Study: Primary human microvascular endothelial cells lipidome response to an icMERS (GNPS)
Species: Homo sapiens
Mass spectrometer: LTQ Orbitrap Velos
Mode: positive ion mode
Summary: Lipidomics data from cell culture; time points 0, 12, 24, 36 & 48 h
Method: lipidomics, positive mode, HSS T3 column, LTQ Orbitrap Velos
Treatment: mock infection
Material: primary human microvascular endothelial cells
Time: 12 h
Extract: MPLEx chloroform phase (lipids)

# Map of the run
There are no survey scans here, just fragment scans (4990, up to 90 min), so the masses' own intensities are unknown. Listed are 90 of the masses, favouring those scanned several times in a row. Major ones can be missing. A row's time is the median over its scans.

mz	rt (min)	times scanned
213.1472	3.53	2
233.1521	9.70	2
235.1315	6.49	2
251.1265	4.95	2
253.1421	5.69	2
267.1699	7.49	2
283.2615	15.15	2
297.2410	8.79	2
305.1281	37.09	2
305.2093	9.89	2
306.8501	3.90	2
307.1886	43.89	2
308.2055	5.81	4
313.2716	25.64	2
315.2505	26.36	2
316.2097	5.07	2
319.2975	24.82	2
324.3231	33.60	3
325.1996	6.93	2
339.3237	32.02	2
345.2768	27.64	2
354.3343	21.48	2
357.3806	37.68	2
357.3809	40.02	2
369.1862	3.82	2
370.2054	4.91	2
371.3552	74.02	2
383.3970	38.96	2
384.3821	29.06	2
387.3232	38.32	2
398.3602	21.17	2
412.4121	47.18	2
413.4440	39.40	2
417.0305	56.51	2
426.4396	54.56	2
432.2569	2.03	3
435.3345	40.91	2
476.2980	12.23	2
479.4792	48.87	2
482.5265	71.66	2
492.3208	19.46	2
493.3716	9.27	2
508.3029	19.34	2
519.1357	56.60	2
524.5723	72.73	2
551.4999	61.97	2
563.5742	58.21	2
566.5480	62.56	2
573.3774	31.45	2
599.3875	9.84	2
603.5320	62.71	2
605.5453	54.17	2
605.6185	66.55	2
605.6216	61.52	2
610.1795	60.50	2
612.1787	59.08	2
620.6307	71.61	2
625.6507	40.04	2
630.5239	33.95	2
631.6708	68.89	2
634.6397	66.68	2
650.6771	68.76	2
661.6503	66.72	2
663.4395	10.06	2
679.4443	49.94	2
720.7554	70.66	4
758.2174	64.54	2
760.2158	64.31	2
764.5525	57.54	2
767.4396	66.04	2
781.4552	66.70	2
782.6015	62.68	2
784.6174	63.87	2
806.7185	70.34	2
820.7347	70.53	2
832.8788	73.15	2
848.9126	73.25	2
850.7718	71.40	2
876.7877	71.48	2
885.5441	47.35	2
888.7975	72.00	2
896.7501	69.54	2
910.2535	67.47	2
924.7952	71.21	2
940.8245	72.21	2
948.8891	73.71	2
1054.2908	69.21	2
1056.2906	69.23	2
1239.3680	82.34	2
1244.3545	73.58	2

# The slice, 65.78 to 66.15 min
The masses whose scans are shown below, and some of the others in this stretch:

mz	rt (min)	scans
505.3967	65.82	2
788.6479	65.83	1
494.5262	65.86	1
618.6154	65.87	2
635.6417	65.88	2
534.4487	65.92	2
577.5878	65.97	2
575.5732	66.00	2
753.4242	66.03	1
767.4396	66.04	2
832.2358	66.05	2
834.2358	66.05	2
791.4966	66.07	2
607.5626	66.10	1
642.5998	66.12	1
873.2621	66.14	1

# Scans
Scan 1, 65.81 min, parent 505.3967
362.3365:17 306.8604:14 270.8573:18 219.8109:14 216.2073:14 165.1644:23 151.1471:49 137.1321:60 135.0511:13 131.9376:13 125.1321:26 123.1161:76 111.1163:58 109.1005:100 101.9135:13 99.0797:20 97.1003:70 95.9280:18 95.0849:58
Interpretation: Fragments with one fitting formula: 151.1471 C11H19+, 137.1321 C10H17+, 125.1321 C9H17+, 123.1161 C9H15+, 111.1163 C8H15+, 109.1005 C8H13+, 99.0797 C6H11O+, 97.1003 C7H13+, 95.0849 C7H11+.

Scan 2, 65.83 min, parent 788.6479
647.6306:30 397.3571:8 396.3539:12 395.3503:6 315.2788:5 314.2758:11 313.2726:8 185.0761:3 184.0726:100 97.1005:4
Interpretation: Composition C45H91NO7P+; not identified further. (p = 0.97). Likely class: Glycerophospholipids.
Peak assignments:
647.6306 C43H83O3+ (C2H8NO4P lost)
395.3503 C25H47O3+
313.2726 C19H37O3+
184.0726 C5H15NO4P+

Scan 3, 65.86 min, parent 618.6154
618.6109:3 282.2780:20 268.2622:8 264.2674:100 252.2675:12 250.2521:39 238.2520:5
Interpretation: Fragments are those of a ceramide. Mass fits Cer 41:1;O2, C41H81NO3, as [M+H-H2O]+.
Peak assignments:
618.6109 C41H80NO2+ precursor
282.2780 C18H36NO+
268.2622 C17H34NO+
264.2674 C18H34N+
252.2675 C17H34N+
250.2521 C17H32N+
238.2520 C16H32N+

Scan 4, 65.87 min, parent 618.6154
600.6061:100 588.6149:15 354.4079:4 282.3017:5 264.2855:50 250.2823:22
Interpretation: Ion C41H80NO2+, likely [M+H-H2O]+ of C41H81NO3; structure open. (p = 0.92). Likely class: Sphingolipids. This scan alone may not settle the call.
Peak assignments:
600.6061 C41H78NO+ (H2O lost)

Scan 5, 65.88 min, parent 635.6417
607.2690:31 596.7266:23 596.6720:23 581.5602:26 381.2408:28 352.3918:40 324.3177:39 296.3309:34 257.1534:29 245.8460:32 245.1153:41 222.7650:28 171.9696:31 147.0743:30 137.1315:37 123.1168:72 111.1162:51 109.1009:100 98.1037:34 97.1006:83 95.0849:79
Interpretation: Ion formula probably C41H83N2O2+. This ion alone may not settle the call. (p = 0.55).
Peak assignments:
352.3918 C24H50N+
296.3309 C20H42N+
137.1315 C10H17+
123.1168 C9H15+
111.1162 C8H15+
109.1009 C8H13+
97.1006 C7H13+
95.0849 C7H11+

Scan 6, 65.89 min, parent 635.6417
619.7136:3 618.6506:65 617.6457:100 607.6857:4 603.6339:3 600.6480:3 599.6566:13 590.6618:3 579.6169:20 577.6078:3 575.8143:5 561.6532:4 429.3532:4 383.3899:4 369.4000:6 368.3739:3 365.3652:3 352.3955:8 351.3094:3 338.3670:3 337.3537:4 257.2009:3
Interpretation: Ion formula probably C41H83N2O2+. This ion alone may not settle the call.

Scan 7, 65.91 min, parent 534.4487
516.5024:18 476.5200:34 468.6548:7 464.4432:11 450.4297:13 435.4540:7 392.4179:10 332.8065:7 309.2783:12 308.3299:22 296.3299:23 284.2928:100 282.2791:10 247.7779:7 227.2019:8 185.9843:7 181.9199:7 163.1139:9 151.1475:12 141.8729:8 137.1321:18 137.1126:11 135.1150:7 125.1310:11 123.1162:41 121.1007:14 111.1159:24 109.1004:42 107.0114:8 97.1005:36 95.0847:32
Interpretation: Tentative formulas, best first: C33H60NO4+, score 0.69. Under C33H60NO4+: fragments: 464.4432 C30H58NO2+, 450.4297 C29H56NO2+, 435.4540 C30H59O+, 309.2783 C20H37O2+, 308.3299 C21H42N+, 296.3299 C20H42N+, 284.2928 C18H38NO+, 151.1475 C11H19+, 137.1321 C10H17+, 125.1310 C9H17+, 123.1162 C9H15+, 121.1007 C9H13+, 111.1159 C8H15+, 109.1004 C8H13+, 97.1005 C7H13+, 95.0847 C7H11+.

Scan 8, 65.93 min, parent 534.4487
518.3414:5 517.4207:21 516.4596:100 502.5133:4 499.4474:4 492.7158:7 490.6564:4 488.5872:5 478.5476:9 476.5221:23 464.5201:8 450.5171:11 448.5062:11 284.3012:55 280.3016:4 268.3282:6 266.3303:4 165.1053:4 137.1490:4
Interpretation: Ion formula probably C33H60NO4+.

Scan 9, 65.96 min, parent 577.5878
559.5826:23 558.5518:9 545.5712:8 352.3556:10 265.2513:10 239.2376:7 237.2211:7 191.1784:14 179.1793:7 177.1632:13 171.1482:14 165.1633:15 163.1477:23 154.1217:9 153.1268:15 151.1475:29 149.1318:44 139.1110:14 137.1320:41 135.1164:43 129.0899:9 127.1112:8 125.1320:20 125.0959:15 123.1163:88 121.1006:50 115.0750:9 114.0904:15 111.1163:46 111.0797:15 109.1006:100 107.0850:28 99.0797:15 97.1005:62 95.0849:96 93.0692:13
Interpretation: Ion C39H77O2+, likely [M+H]+ of C39H76O2; structure open. (p = 0.80).
Peak assignments:
265.2513 C18H33O+
237.2211 C16H29O+
191.1784 C14H23+
179.1793 C13H23+
177.1632 C13H21+
165.1633 C12H21+
163.1477 C12H19+
153.1268 C10H17O+
151.1475 C11H19+
149.1318 C11H17+
139.1110 C9H15O+
137.1320 C10H17+
135.1164 C10H15+
129.0899 C7H13O2+
127.1112 C8H15O+
125.1320 C9H17+
125.0959 C8H13O+
123.1163 C9H15+
121.1006 C9H13+
115.0750 C6H11O2+
111.1163 C8H15+
111.0797 C7H11O+
109.1006 C8H13+
107.0850 C8H11+
99.0797 C6H11O+
97.1005 C7H13+
95.0849 C7H11+
93.0692 C7H9+

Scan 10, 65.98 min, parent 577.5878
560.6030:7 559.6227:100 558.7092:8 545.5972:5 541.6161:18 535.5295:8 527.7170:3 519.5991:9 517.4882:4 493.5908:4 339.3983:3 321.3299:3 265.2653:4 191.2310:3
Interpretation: Ion formula probably C39H77O2+. This scan alone may not settle the call.

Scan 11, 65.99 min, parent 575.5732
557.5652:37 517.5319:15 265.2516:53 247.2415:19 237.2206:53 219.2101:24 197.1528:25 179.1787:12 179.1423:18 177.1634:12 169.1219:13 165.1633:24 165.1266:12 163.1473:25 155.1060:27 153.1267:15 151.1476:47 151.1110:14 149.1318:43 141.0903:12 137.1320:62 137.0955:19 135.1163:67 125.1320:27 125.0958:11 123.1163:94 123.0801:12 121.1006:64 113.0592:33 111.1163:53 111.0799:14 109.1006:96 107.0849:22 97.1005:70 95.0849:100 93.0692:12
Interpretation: Ion formula probably C39H75O2+. (p = 0.56).
Peak assignments:
557.5652 C39H73O+ (H2O lost)
517.5319 C36H69O+ (C3H6O lost)
265.2516 C18H33O+
247.2415 C18H31+
237.2206 C16H29O+
219.2101 C16H27+
197.1528 C12H21O2+
179.1787 C13H23+
179.1423 C12H19O+
177.1634 C13H21+
169.1219 C10H17O2+
165.1633 C12H21+
165.1266 C11H17O+
163.1473 C12H19+
155.1060 C9H15O2+
153.1267 C10H17O+
151.1476 C11H19+
151.1110 C10H15O+
149.1318 C11H17+
141.0903 C8H13O2+
137.1320 C10H17+
137.0955 C9H13O+
135.1163 C10H15+
125.1320 C9H17+
125.0958 C8H13O+
123.1163 C9H15+
123.0801 C8H11O+
121.1006 C9H13+
113.0592 C6H9O2+
111.1163 C8H15+
111.0799 C7H11O+
109.1006 C8H13+
107.0849 C8H11+
97.1005 C7H13+
95.0849 C7H11+
93.0692 C7H9+

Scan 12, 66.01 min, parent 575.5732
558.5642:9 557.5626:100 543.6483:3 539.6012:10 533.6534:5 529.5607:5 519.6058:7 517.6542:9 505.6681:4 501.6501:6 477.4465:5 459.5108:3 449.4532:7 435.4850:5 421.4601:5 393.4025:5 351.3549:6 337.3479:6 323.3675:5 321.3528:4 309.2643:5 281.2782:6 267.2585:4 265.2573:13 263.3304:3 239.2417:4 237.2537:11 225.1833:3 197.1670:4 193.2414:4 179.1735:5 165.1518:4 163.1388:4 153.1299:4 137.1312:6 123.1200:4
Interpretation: Ion formula probably C39H75O2+. (p = 0.82).
Peak assignments:
557.5626 C39H73O+ (H2O lost)
137.1312 C10H17+

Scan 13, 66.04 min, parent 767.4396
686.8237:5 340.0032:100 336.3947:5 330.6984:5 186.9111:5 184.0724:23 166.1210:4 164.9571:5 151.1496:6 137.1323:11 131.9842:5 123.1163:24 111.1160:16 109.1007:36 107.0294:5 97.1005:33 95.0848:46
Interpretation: Fragments with one fitting formula: 137.1323 C10H17+, 123.1163 C9H15+, 111.1160 C8H15+, 109.1007 C8H13+, 97.1005 C7H13+, 95.0848 C7H11+.

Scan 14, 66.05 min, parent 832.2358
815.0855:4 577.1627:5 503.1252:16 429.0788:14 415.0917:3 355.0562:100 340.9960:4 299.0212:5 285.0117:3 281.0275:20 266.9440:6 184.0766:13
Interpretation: Reads as siloxane background ion. This scan alone may not settle the call. (p = 0.93)

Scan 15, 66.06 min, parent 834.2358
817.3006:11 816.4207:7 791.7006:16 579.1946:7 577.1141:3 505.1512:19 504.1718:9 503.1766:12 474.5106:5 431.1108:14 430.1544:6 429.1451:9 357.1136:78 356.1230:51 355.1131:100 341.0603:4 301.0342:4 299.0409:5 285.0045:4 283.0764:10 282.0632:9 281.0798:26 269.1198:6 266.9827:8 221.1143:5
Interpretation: Reads as siloxane background ion. This scan alone may not settle the call. (p = 0.93)

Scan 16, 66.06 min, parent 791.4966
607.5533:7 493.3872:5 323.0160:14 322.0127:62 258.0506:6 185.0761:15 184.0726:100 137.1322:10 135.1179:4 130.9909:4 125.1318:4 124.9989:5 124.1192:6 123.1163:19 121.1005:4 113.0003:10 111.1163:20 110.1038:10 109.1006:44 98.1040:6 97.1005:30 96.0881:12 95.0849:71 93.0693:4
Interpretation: Fragments with one fitting formula: 137.1322 C10H17+, 123.1163 C9H15+, 111.1163 C8H15+, 109.1006 C8H13+, 97.1005 C7H13+, 95.0849 C7H11+.

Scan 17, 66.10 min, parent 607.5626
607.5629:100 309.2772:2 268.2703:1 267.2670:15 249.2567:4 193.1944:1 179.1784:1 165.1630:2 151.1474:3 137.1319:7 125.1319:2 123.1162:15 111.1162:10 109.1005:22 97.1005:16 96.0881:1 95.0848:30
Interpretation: Composition C39H75O4+; not identified further. (p = 1.00). Likely class: Glycerolipids.
Peak assignments:
607.5629 C39H75O4+ precursor
309.2772 C20H37O2+
267.2670 C18H35O+
249.2567 C18H33+
165.1630 C12H21+
151.1474 C11H19+
137.1319 C10H17+
125.1319 C9H17+
123.1162 C9H15+
111.1162 C8H15+
109.1005 C8H13+
97.1005 C7H13+
95.0848 C7H11+

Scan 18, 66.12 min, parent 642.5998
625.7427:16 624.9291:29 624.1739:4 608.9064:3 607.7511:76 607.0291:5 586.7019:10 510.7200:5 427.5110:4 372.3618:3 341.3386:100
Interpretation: Ion formula probably C39H80NO5+.

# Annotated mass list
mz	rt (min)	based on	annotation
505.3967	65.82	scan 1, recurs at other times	unknown (perhaps background, or a peak's tail)
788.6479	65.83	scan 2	C45H91NO7P+
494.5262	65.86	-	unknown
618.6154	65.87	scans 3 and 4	Cer 41:1;O2, C41H81NO3 [M+H-H2O]+
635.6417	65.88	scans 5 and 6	tentatively C41H83N2O2+
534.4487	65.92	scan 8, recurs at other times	tentatively C33H60NO4+ (perhaps background, or a peak's tail)
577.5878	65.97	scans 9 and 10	probably C39H76O2 [M+H]+
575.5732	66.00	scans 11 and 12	tentatively C39H75O2+
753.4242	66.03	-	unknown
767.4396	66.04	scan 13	unknown
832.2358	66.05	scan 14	probably a siloxane background ion
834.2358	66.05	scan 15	probably a siloxane background ion
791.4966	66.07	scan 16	unknown
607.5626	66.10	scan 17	C39H75O4+
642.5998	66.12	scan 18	tentatively C39H80NO5+
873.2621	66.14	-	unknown